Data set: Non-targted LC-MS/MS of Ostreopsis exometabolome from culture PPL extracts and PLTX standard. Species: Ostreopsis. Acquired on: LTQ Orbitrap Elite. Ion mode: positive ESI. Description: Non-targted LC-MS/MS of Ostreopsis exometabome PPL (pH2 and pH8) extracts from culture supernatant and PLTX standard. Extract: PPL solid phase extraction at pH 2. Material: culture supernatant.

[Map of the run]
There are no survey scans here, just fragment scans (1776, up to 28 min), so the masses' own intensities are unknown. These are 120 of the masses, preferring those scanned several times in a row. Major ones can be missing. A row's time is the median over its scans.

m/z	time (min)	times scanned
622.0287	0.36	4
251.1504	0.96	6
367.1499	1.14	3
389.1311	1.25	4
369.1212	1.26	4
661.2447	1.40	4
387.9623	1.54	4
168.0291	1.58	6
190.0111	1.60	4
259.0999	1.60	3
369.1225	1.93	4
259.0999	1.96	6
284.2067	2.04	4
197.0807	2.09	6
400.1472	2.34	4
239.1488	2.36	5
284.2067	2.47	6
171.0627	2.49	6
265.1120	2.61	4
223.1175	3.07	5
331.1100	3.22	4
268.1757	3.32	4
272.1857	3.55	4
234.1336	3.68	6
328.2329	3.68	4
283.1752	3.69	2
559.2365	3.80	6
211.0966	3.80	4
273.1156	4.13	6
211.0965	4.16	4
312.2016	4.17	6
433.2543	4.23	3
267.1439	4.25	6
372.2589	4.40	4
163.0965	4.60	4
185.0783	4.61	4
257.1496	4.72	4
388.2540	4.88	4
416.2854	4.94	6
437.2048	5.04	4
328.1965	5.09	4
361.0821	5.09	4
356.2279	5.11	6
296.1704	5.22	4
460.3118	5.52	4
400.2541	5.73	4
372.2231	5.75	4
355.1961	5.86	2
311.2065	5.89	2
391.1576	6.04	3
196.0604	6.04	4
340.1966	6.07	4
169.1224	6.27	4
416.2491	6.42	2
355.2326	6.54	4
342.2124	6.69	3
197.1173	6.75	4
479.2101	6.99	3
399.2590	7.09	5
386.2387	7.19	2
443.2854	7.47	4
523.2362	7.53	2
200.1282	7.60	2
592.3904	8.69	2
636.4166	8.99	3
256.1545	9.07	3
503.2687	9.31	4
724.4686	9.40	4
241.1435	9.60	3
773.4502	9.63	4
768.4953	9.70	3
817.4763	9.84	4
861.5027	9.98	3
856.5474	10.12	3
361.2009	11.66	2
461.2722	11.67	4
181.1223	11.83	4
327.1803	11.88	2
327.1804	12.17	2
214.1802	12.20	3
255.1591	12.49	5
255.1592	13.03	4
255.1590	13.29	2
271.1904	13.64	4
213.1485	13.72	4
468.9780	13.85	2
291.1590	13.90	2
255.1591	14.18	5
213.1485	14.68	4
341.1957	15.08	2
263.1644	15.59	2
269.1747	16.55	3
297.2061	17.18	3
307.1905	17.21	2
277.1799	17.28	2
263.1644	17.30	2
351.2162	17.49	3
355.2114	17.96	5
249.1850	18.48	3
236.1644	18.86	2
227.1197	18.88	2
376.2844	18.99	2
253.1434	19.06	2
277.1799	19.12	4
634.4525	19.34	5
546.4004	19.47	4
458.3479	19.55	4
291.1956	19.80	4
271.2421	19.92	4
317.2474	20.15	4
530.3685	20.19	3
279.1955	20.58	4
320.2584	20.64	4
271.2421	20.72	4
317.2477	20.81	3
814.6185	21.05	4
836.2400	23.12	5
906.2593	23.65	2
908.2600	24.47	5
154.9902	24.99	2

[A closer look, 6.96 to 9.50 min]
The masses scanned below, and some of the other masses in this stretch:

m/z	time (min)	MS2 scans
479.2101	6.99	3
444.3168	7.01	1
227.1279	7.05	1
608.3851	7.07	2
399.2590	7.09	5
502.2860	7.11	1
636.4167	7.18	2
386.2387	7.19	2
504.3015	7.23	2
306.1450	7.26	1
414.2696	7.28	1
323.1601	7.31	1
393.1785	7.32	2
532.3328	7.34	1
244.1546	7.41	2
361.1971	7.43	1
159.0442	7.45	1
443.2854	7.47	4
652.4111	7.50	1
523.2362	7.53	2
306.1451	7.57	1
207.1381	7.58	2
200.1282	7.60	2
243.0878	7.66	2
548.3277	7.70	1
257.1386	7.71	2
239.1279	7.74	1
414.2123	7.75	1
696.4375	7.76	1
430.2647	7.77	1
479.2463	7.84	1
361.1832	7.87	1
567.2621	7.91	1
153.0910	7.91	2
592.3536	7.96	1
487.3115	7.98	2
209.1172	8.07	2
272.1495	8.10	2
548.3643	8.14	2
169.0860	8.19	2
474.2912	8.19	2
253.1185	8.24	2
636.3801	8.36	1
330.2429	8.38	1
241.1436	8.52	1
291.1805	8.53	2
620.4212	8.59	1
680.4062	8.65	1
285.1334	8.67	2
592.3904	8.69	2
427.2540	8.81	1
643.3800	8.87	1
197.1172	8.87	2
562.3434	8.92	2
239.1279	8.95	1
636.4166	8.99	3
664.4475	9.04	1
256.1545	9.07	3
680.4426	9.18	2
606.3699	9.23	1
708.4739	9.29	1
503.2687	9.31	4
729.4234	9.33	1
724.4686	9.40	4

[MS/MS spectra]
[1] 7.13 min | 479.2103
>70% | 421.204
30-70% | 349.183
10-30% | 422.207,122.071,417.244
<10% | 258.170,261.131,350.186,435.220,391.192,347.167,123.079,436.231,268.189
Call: [M+Na]+ of C19H36O12; best candidate, uncertain: COC(=O)COCCOCCOCCOCCOCCOCCOCCOCC(=O)O. Confidence 0.60.
Structure candidates for C19H36O12 [M+Na]+, most likely first:
60% COC(=O)COCCOCCOCCOCCOCCOCCOCCOCC(=O)O
40% none of these
Peaks:
261.131 C10H22NaO6+
349.183 C14H30NaO8+ (C5H6O4 lost)
391.192 C16H32NaO9+ (C3H4O3 lost)
421.204 C17H34NaO10+ (C2H2O2 lost)
435.220 C18H36NaO10+ (CO2 lost)

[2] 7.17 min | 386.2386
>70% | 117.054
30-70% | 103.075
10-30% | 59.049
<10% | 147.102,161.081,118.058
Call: [M+NH4]+ of C16H32O9; best candidate, uncertain: COCCOCCOCCOCCOCCOCCOCC(=O)OC. Confidence 0.68.
Structure candidates for C16H32O9 [M+NH4]+, most likely first:
68% COCCOCCOCCOCCOCCOCCOCC(=O)OC
3% COCCOCCOCCOCCOCCOCCOCCC(=O)O
29% none of these
Peaks:
59.049 C3H7O+
103.075 C5H11O2+
117.054 C5H9O3+
147.102 C7H15O3+
161.081 C7H13O4+

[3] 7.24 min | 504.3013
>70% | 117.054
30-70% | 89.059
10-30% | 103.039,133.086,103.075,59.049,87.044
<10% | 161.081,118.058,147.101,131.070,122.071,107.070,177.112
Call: Likely COC(=O)COCCOCCOCCOCCOCCOCCOCCOCCOCCO (C21H42O12, [M+NH4]+). Confidence 0.78.
Structure candidates for C21H42O12 [M+NH4]+, most likely first:
78% COC(=O)COCCOCCOCCOCCOCCOCCOCCOCCOCCO
22% none of these
Peaks:
59.049 C3H7O+
87.044 C4H7O2+
89.059 C4H9O2+
103.039 C4H7O3+
103.075 C5H11O2+
117.054 C5H9O3+
133.086 C6H13O3+
161.081 C7H13O4+

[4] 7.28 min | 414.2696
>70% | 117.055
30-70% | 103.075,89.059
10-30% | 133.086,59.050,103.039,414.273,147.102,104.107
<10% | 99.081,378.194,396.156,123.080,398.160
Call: Candidate ion formulas, none certain: C18H40NO9+, score 0.81. If C18H40NO9+: assigned product ions: 147.102 C7H15O3+, 133.086 C6H13O3+, 123.080 C8H11O+, 117.055 C5H9O3+, 103.075 C5H11O2+, 103.039 C4H7O3+, 99.081 C6H11O+, 89.059 C4H9O2+, 59.050 C3H7O+.

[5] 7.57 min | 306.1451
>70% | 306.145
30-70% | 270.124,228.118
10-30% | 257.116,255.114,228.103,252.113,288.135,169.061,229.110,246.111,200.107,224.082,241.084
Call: Best ion formula, uncertain: C15H20N3O4+. Confidence 0.66.
Peaks:
169.061 C7H9N2O3+ (C8H11NO lost)
200.107 C13H14NO+ (C2H6N2O3 lost)
224.082 C13H10N3O+
229.110 C14H15NO2+•
241.084 C13H11N3O2+•
252.113 C15H14N3O+ (3 H2O lost)
257.116 C14H15N3O2+•
270.124 C15H16N3O2+ (2 H2O lost)
288.135 C15H18N3O3+ (H2O lost)
306.145 C15H20N3O4+ (precursor)

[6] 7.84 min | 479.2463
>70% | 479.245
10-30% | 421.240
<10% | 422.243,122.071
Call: Likely formula C20H40O11 ([M+Na]+, ion C20H40NaO11+). Another ion of the same compound would help confirm this. Confidence 0.90.
Peaks:
421.240 C18H38NaO9+ (C2H2O2 lost)
479.245 C20H40NaO11+ (precursor)

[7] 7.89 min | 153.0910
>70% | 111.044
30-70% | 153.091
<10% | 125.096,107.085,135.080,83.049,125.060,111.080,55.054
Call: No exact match. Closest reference: 2-Methyl-5-(prop-1-en-2-yl)cyclohex-3-enone, C=C(C)C1C=CC(C)C(=O)C1 ([M+H]+ 151.1117), shifted by +1.9793 (+O -CH2). Likely C9H12O2, observed as [M+H]+.
Peaks:
83.049 C5H7O+ (C4H6O lost)
107.085 C8H11+ (CH2O2 lost)
111.044 C6H7O2+ (C3H6 lost)
111.080 C7H11O+ (C2H2O lost)
125.060 C7H9O2+ (C2H4 lost)
125.096 C8H13O+ (CO lost)
135.080 C9H11O+ (H2O lost)
153.091 C9H13O2+ (precursor)

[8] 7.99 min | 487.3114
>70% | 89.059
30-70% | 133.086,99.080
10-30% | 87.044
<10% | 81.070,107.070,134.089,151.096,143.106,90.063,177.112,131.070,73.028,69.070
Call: Composition C22H47O11+; not identified further. Confidence 0.98. Likely class: Organooxygen compounds.
Peaks:
81.070 C6H9+
87.044 C4H7O2+
89.059 C4H9O2+
99.080 C6H11O+
107.070 C4H11O3+
133.086 C6H13O3+
143.106 C8H15O2+
151.096 C6H15O4+
177.112 C8H17O4+

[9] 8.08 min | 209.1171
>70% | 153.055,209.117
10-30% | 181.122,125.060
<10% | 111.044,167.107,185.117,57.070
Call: Composition C12H17O3+; not identified further. Confidence 0.99.
Peaks:
111.044 C6H7O2+ (C6H10O lost)
125.060 C7H9O2+ (C5H8O lost)
153.055 C8H9O3+ (C4H8 lost)
167.107 C10H15O2+ (C2H2O lost)
181.122 C11H17O2+ (CO lost)
209.117 C12H17O3+ (precursor)

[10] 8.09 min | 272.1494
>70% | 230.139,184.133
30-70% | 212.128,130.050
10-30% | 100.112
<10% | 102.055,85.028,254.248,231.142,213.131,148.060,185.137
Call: Composition C13H22NO5+; not identified further. Confidence 0.99.
Peaks:
100.112 C6H14N+ (C7H8O5 lost)
102.055 C4H8NO2+ (C9H14O3 lost)
130.050 C5H8NO3+ (C8H14O2 lost)
184.133 C10H18NO2+ (C3H4O3 lost)
212.128 C11H18NO3+ (C2H4O2 lost)
230.139 C11H20NO4+ (C2H2O lost)

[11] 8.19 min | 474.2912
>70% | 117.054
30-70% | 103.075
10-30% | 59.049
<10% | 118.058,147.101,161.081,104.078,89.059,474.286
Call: [M+NH4]+ of C20H40O11; best candidate, uncertain: COCCOCCOCCOCCOCCOCCOCCOCCOCC(=O)OC. Confidence 0.68.
Structure candidates for C20H40O11 [M+NH4]+, most likely first:
68% COCCOCCOCCOCCOCCOCCOCCOCCOCC(=O)OC
5% COCCOCCOCCOCCOCCOCCOCCOCCOCCC(=O)O
27% none of these
Peaks:
59.049 C3H7O+
103.075 C5H11O2+
117.054 C5H9O3+
147.101 C7H15O3+
161.081 C7H13O4+
474.286 C20H44NO11+ (precursor)

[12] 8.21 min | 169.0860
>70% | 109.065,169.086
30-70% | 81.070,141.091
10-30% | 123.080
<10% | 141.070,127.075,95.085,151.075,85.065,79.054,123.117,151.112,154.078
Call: Composition C9H13O3+; not identified further. Confidence 1.00.
Peaks:
79.054 C6H7+ (C3H6O3 lost)
81.070 C6H9+ (C3H4O3 lost)
85.065 C5H9O+ (C4H4O2 lost)
95.085 C7H11+ (C2H2O3 lost)
109.065 C7H9O+ (C2H4O2 lost)
123.080 C8H11O+ (CH2O2 lost)
127.075 C7H11O2+ (C2H2O lost)
141.091 C8H13O2+ (CO lost)
151.075 C9H11O2+ (H2O lost)
169.086 C9H13O3+ (precursor)

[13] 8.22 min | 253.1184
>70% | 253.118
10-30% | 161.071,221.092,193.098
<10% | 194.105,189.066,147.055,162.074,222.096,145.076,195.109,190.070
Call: Likely formula C12H16N2O4 ([M+H]+, ion C12H17N2O4+). Confidence 0.97.
Structure candidates for C12H16N2O4 [M+H]+, most likely first:
11% methyl 3-[5-(3-methoxy-3-oxopropyl)pyrazin-2-yl]propanoate, COC(=O)CCc1cnc(CCC(=O)OC)cn1
89% none of these
Peaks:
147.055 C8H7N2O+ (C4H10O3 lost)
161.071 C9H9N2O+ (C3H8O3 lost)
189.066 C10H9N2O2+
193.098 C10H13N2O2+ (C2H4O2 lost)
194.105 C10H14N2O2+•
221.092 C11H13N2O3+ (CH4O lost)
253.118 C12H17N2O4+ (precursor)

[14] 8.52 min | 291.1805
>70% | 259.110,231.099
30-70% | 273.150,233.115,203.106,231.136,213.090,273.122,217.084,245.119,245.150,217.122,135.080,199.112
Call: Unknown.

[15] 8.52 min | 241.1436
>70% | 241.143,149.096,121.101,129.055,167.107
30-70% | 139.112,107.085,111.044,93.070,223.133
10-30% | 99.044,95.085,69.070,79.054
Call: Composition C13H21O4+; not identified further. Confidence 1.00.
Peaks:
69.070 C5H9+ (C8H12O4 lost)
79.054 C6H7+ (C7H14O4 lost)
93.070 C7H9+ (C6H12O4 lost)
95.085 C7H11+ (C6H10O4 lost)
99.044 C5H7O2+ (C8H14O2 lost)
107.085 C8H11+ (C5H10O4 lost)
111.044 C6H7O2+ (C7H14O2 lost)
121.101 C9H13+ (C4H8O4 lost)
129.055 C6H9O3+ (C7H12O lost)
139.112 C9H15O+ (C4H6O3 lost)
149.096 C10H13O+ (C3H8O3 lost)
167.107 C10H15O2+ (C3H6O2 lost)
223.133 C13H19O3+ (H2O lost)
241.143 C13H21O4+ (precursor)

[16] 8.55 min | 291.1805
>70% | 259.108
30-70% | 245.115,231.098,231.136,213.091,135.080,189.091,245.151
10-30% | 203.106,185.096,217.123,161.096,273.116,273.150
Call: Not annotated.

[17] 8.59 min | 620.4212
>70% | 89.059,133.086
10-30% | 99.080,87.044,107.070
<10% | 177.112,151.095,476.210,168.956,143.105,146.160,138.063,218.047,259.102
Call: Likely formula C28H58O13 ([M+NH4]+, ion C28H62NO13+). Confidence 0.91. Likely class: Organooxygen compounds.
Structure candidates for C28H58O13 [M+NH4]+, most likely first:
10% CCCCOCCOCCOCCOCCOCCOCCOCCOCCOCCOCCOCCOCCO
4% OCCOCCOCCOCCOCCOCCCCOCCCCOCCOCCOCCOCCOCCO
86% none of these
Peaks:
87.044 C4H7O2+
89.059 C4H9O2+
99.080 C6H11O+
107.070 C4H11O3+
133.086 C6H13O3+
151.095 C6H15O4+
177.112 C8H17O4+
259.102 C8H19O9+

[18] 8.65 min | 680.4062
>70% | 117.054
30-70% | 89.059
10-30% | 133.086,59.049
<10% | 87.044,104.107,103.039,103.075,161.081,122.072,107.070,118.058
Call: [M+NH4]+ of C29H58O16; best candidate, uncertain: COC(=O)COCCOCCOCCOCCOCCOCCOCCOCCOCCOCCOCCOCCOCCO. Confidence 0.67.
Structure candidates for C29H58O16 [M+NH4]+, most likely first:
67% COC(=O)COCCOCCOCCOCCOCCOCCOCCOCCOCCOCCOCCOCCOCCO
3% O=C(O)CCOCCOCCOCCOCCOCCOCCOCCOCCOCCOCCOCCOCCOCCO
30% none of these
Peaks:
59.049 C3H7O+
87.044 C4H7O2+
89.059 C4H9O2+
103.039 C4H7O3+
103.075 C5H11O2+
117.054 C5H9O3+
133.086 C6H13O3+

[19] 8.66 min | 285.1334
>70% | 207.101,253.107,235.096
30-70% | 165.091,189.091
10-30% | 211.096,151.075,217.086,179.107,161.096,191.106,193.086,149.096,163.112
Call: Likely formula C14H20O6 ([M+H]+, ion C14H21O6+). Confidence 0.85.
Peaks:
149.096 C10H13O+ (C4H8O5 lost)
151.075 C9H11O2+ (C5H10O4 lost)
161.096 C11H13O+ (C3H8O5 lost)
163.112 C11H15O+ (C3H6O5 lost)
165.091 C10H13O2+ (C4H8O4 lost)
179.107 C11H15O2+ (C3H6O4 lost)
189.091 C12H13O2+
191.106 C12H15O2+ (C2H6O4 lost)
193.086 C11H13O3+ (C3H8O3 lost)
207.101 C12H15O3+ (C2H6O3 lost)
211.096 C11H15O4+ (C3H6O2 lost)
217.086 C13H13O3+
235.096 C13H15O4+
253.107 C13H17O5+ (CH4O lost)

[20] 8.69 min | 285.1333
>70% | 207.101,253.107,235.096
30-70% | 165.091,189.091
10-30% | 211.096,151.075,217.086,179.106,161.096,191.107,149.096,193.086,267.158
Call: Likely formula C14H20O6 ([M+H]+, ion C14H21O6+). Confidence 0.85.
Peaks:
149.096 C10H13O+ (C4H8O5 lost)
151.075 C9H11O2+ (C5H10O4 lost)
161.096 C11H13O+ (C3H8O5 lost)
165.091 C10H13O2+ (C4H8O4 lost)
179.106 C11H15O2+ (C3H6O4 lost)
189.091 C12H13O2+
191.107 C12H15O2+ (C2H6O4 lost)
193.086 C11H13O3+ (C3H8O3 lost)
207.101 C12H15O3+ (C2H6O3 lost)
211.096 C11H15O4+ (C3H6O2 lost)
217.086 C13H13O3+
235.096 C13H15O4+
253.107 C13H17O5+ (CH4O lost)

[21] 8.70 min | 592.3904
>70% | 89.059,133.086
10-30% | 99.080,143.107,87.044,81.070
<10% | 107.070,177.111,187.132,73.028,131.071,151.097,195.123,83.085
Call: Likely formula C26H54O13 ([M+NH4]+, ion C26H58NO13+). Confidence 0.97. Likely class: Organooxygen compounds.
Peaks:
73.028 C3H5O2+
81.070 C6H9+
87.044 C4H7O2+
89.059 C4H9O2+
99.080 C6H11O+
107.070 C4H11O3+
131.071 C6H11O3+
133.086 C6H13O3+
143.107 C8H15O2+
151.097 C6H15O4+
177.111 C8H17O4+
187.132 C10H19O3+

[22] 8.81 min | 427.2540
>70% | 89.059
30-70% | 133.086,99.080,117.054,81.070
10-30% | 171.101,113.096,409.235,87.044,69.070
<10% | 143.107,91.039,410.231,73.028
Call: Level 4: C19H38O10 | [M+H]+.
Peaks:
69.070 C5H9+
73.028 C3H5O2+
81.070 C6H9+
87.044 C4H7O2+
89.059 C4H9O2+
91.039 C3H7O3+
99.080 C6H11O+
113.096 C7H13O+
117.054 C5H9O3+
133.086 C6H13O3+
143.107 C8H15O2+
171.101 C9H15O3+

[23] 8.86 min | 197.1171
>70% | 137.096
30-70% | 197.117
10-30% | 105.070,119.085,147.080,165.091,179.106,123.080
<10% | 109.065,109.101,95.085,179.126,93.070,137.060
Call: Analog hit: Methyl jasmonate | CCC=CCC1C(=O)CCC1CC(=O)OC | [M+H]+ | delta -28.0313 | -C2H4. Formula C11H16O3, [M+H]+. The formula is firmer than the structure.
Peaks:
93.070 C7H9+ (C4H8O3 lost)
95.085 C7H11+ (C4H6O3 lost)
105.070 C8H9+ (C3H8O3 lost)
109.065 C7H9O+ (C4H8O2 lost)
109.101 C8H13+ (C3H4O3 lost)
119.085 C9H11+ (C2H6O3 lost)
123.080 C8H11O+ (C3H6O2 lost)
137.060 C8H9O2+ (C3H8O lost)
137.096 C9H13O+ (C2H4O2 lost)
147.080 C10H11O+
165.091 C10H13O2+ (CH4O lost)
179.106 C11H15O2+ (H2O lost)
197.117 C11H17O3+ (precursor)

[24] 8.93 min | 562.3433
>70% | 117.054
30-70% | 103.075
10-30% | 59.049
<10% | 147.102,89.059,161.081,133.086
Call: [M+NH4]+ of C24H48O13; best candidate, uncertain: COCCOCCOCCOCCOCCOCCOCCOCCOCCOCCOCC(=O)OC. Confidence 0.52.
Structure candidates for C24H48O13 [M+NH4]+, most likely first:
52% COCCOCCOCCOCCOCCOCCOCCOCCOCCOCCOCC(=O)OC
17% COCCOCCOCCOCCOCCOCCOCCOCCOCCOCCOCCC(=O)O
31% none of these
Peaks:
59.049 C3H7O+
89.059 C4H9O2+
103.075 C5H11O2+
117.054 C5H9O3+
147.102 C7H15O3+

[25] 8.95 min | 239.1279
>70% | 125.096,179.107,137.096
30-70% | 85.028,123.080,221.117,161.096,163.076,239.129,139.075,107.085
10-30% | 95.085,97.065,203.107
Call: Likely formula C13H18O4 ([M+H]+, ion C13H19O4+). Confidence 0.96.
Peaks:
85.028 C4H5O2+ (C9H14O2 lost)
95.085 C7H11+ (C6H8O4 lost)
97.065 C6H9O+ (C7H10O3 lost)
107.085 C8H11+ (C5H8O4 lost)
123.080 C8H11O+ (C5H8O3 lost)
125.096 C8H13O+ (C5H6O3 lost)
137.096 C9H13O+ (C4H6O3 lost)
139.075 C8H11O2+ (C5H8O2 lost)
161.096 C11H13O+ (C2H6O3 lost)
163.076 C10H11O2+ (C3H8O2 lost)
179.107 C11H15O2+ (C2H4O2 lost)
203.107 C13H15O2+ (2 H2O lost)
221.117 C13H17O3+ (H2O lost)
239.129 C13H19O4+ (precursor)

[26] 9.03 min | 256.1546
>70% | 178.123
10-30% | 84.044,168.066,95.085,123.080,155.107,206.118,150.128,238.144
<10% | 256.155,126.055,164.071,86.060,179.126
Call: Composition C13H22NO4+; not identified further. Confidence 1.00.
Peaks:
84.044 C4H6NO+ (C9H16O3 lost)
86.060 C4H8NO+ (C9H14O3 lost)
95.085 C7H11+ (C6H11NO4 lost)
123.080 C8H11O+ (C5H11NO3 lost)
126.055 C6H8NO2+ (C7H14O2 lost)
150.128 C10H16N+ (C3H6O4 lost)
155.107 C9H15O2+ (C4H7NO2 lost)
168.066 C8H10NO3+ (C5H12O lost)
178.123 C11H16NO+ (C2H6O3 lost)
206.118 C12H16NO2+
238.144 C13H20NO3+ (H2O lost)
256.155 C13H22NO4+ (precursor)

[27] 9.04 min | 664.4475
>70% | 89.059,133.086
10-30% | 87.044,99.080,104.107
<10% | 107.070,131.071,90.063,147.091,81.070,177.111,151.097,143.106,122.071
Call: Likely formula C30H62O14 ([M+NH4]+, ion C30H66NO14+). Confidence 0.94.
Structure candidates for C30H62O14 [M+NH4]+, most likely first:
7% CC(C)COCCOCCOCCOCCOCCOCCOCCOCCOCCOCCOCCOCCOCCO
3% CCCCOCCOCCOCCOCCOCCOCCOCCOCCOCCOCCOCCOCCOCCO (in silico)
90% none of these
Peaks:
81.070 C6H9+
87.044 C4H7O2+
89.059 C4H9O2+
99.080 C6H11O+
107.070 C4H11O3+
131.071 C6H11O3+
133.086 C6H13O3+
143.106 C8H15O2+
151.097 C6H15O4+
177.111 C8H17O4+

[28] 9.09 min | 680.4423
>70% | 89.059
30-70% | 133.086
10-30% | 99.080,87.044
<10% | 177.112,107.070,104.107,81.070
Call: Likely formula C30H62O15 ([M+NH4]+, ion C30H66NO15+). Confidence 0.86. Likely class: Organooxygen compounds.
Structure candidates for C30H62O15 [M+NH4]+, most likely first:
43% CCOCCOCCOCCOCCOCCOCCOCCOCCOCCOCCOCCOCCOCCOCCO
17% OCCOCCOCCOCCOCCOCCOCCCCOCCOCCOCCOCCOCCOCCOCCO
40% none of these
Peaks:
81.070 C6H9+
87.044 C4H7O2+
89.059 C4H9O2+
99.080 C6H11O+
107.070 C4H11O3+
133.086 C6H13O3+
177.112 C8H17O4+

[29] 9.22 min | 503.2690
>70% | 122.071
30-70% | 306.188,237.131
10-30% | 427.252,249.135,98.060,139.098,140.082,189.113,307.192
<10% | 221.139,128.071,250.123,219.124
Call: Candidate ion formulas, none certain: C26H39N4O4S+, score 0.28. Fragments with one fitting formula: 140.082 C6H10N3O+, 139.098 C6H11N4+, 128.071 C6H10NO2+, 122.071 C6H8N3+, 98.060 C5H8NO+.

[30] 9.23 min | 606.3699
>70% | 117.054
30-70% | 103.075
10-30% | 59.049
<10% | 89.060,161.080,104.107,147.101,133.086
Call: Likely formula C26H52O14 ([M+NH4]+, ion C26H56NO14+). Confidence 0.98.
Structure candidates for C26H52O14 [M+NH4]+, most likely first:
39% COCCOCCOCCOCCOCCOCCOCCOCCOCCOCCOCCOCC(=O)OC
19% COCCOCCOCCOCCOCCOCCOCCOCCOCCOCCOCCOCCC(=O)O
42% none of these
Peaks:
59.049 C3H7O+
89.060 C4H9O2+
103.075 C5H11O2+
117.054 C5H9O3+
161.080 C7H13O4+

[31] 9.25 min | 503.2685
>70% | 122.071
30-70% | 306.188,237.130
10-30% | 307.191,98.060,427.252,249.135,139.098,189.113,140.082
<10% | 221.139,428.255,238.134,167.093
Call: Candidate ion formulas, none certain: C26H39N4O4S+, score 0.21. Fragments with one fitting formula: 167.093 C7H11N4O+, 140.082 C6H10N3O+, 139.098 C6H11N4+, 122.071 C6H8N3+, 98.060 C5H8NO+.

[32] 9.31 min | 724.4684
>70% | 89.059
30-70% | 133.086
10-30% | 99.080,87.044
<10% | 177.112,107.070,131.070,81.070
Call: Best ion formula, uncertain: C32H70NO16+. Confidence 0.59.
Structure candidates for C32H66O16 [M+NH4]+, most likely first:
11% OCCOCCOCCOCCOCCOCCOCCOCCCCOCCOCCOCCOCCOCCOCCOCCO (in silico)
4% CCOCCOCCOCCOCCOCCOCCOCCOCCOCCOCCOCCOCCOCCOCCOCCO
85% none of these
Peaks:
81.070 C6H9+
87.044 C4H7O2+
89.059 C4H9O2+
99.080 C6H11O+
107.070 C4H11O3+
131.070 C6H11O3+
133.086 C6H13O3+
177.112 C8H17O4+

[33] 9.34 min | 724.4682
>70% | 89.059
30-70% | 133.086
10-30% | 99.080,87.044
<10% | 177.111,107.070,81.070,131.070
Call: Best ion formula, uncertain: C32H70NO16+. Confidence 0.59.
Structure candidates for C32H66O16 [M+NH4]+, most likely first:
11% OCCOCCOCCOCCOCCOCCOCCOCCCCOCCOCCOCCOCCOCCOCCOCCO (in silico)
4% CCOCCOCCOCCOCCOCCOCCOCCOCCOCCOCCOCCOCCOCCOCCOCCO
85% none of these
Peaks:
81.070 C6H9+
87.044 C4H7O2+
89.059 C4H9O2+
99.080 C6H11O+
107.070 C4H11O3+
131.070 C6H11O3+
133.086 C6H13O3+
177.111 C8H17O4+

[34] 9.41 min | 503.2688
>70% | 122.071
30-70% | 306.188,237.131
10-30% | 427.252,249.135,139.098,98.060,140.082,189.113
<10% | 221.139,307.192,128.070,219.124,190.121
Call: Candidate ion formulas, none certain: C26H39N4O4S+, score 0.29. Fragments with one fitting formula: 140.082 C6H10N3O+, 139.098 C6H11N4+, 128.070 C6H10NO2+, 122.071 C6H8N3+, 98.060 C5H8NO+.

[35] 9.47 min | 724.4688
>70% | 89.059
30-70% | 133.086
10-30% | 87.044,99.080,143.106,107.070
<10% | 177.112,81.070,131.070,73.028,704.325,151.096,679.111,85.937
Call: Best ion formula, uncertain: C32H70NO16+. Confidence 0.59.
Structure candidates for C32H66O16 [M+NH4]+, most likely first:
11% OCCOCCOCCOCCOCCOCCOCCOCCCCOCCOCCOCCOCCOCCOCCOCCO (in silico)
4% CCOCCOCCOCCOCCOCCOCCOCCOCCOCCOCCOCCOCCOCCOCCOCCO
85% none of these
Peaks:
73.028 C3H5O2+
81.070 C6H9+
87.044 C4H7O2+
89.059 C4H9O2+
99.080 C6H11O+
107.070 C4H11O3+
131.070 C6H11O3+
133.086 C6H13O3+
143.106 C8H15O2+
177.112 C8H17O4+

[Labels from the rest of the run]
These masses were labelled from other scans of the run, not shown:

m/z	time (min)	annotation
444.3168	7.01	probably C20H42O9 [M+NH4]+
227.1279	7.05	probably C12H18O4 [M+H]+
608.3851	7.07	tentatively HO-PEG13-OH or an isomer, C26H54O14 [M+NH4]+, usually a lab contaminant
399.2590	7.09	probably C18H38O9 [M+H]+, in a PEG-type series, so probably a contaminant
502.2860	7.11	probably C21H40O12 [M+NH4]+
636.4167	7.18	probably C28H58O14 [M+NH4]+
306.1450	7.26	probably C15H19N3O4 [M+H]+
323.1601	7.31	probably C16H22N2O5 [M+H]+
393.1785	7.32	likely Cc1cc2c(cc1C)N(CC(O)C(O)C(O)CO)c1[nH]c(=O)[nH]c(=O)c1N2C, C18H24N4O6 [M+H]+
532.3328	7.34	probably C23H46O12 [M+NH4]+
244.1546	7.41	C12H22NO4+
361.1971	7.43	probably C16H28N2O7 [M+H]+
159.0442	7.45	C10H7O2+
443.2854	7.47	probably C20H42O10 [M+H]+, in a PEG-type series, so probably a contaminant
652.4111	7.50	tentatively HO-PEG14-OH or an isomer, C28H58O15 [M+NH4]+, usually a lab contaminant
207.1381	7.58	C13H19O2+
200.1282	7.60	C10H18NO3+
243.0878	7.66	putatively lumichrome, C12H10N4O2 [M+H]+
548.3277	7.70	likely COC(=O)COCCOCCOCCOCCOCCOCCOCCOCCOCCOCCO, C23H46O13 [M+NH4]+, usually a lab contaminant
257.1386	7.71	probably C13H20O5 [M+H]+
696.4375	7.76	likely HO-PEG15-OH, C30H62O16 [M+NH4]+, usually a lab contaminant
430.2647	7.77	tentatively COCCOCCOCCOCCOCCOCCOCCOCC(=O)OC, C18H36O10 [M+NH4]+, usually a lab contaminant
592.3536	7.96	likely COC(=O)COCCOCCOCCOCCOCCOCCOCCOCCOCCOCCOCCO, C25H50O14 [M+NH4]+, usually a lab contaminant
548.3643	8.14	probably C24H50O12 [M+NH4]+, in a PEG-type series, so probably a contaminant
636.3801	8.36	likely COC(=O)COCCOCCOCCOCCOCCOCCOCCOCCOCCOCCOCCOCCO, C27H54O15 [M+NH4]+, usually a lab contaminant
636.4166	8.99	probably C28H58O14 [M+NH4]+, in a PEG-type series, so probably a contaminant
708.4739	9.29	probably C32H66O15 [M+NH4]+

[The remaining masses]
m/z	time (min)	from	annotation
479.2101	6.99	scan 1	tentatively COC(=O)COCCOCCOCCOCCOCCOCCOCCOCC(=O)O, C19H36O12 [M+Na]+, usually a lab contaminant
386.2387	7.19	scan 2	tentatively COCCOCCOCCOCCOCCOCCOCC(=O)OC, C16H32O9 [M+NH4]+, usually a lab contaminant
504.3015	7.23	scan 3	likely COC(=O)COCCOCCOCCOCCOCCOCCOCCOCCOCCO, C21H42O12 [M+NH4]+, usually a lab contaminant
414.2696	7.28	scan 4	unlabelled
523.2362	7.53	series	probably an ethoxylated polymer, in a series 44.026 Da apart in neutral mass
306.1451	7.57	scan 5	tentatively C15H20N3O4+
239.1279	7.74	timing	probably [M+H-H2O]+ of the molecule that gives 257.1386 (C13H20O5)
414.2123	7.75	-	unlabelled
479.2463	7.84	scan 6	probably C20H40O11 [M+Na]+
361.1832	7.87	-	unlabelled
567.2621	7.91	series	probably an ethoxylated polymer, in a series 44.026 Da apart in neutral mass
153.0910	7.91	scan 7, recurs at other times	probably C9H12O2 [M+H]+ (perhaps background, or a peak's tail)
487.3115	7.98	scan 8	C22H47O11+, in a PEG-type series, so probably a contaminant
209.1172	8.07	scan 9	C12H17O3+
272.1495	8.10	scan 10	C13H22NO5+
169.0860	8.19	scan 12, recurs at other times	C9H13O3+ (perhaps background, or a peak's tail)
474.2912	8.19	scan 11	tentatively COCCOCCOCCOCCOCCOCCOCCOCCOCC(=O)OC, C20H40O11 [M+NH4]+, usually a lab contaminant
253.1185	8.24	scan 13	probably C12H16N2O4 [M+H]+
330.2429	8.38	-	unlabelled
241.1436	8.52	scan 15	C13H21O4+
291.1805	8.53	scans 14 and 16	unlabelled
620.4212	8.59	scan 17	probably C28H58O13 [M+NH4]+
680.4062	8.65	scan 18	tentatively COC(=O)COCCOCCOCCOCCOCCOCCOCCOCCOCCOCCOCCOCCOCCO, C29H58O16 [M+NH4]+, usually a lab contaminant
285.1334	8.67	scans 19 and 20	probably C14H20O6 [M+H]+
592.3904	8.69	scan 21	probably C26H54O13 [M+NH4]+, in a PEG-type series, so probably a contaminant
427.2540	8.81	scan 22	probably C19H38O10 [M+H]+
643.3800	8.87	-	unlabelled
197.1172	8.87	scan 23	probably C11H16O3 [M+H]+
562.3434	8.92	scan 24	tentatively COCCOCCOCCOCCOCCOCCOCCOCCOCCOCCOCC(=O)OC, C24H48O13 [M+NH4]+, usually a lab contaminant
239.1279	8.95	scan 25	probably C13H18O4 [M+H]+
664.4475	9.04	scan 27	probably C30H62O14 [M+NH4]+
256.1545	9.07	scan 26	C13H22NO4+
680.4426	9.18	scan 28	probably C30H62O15 [M+NH4]+, in a PEG-type series, so probably a contaminant
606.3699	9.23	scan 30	probably C26H52O14 [M+NH4]+
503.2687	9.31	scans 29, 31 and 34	unlabelled
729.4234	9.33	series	probably an ethoxylated polymer, in a series 44.026 Da apart in neutral mass
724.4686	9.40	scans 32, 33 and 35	tentatively C32H70NO16+, in a PEG-type series, so probably a contaminant

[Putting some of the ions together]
- At 7.71 min, 2 masses probably come from one molecule, C13H20O5: 257.1386 [M+H]+ and 239.1279 [M+H-H2O]+.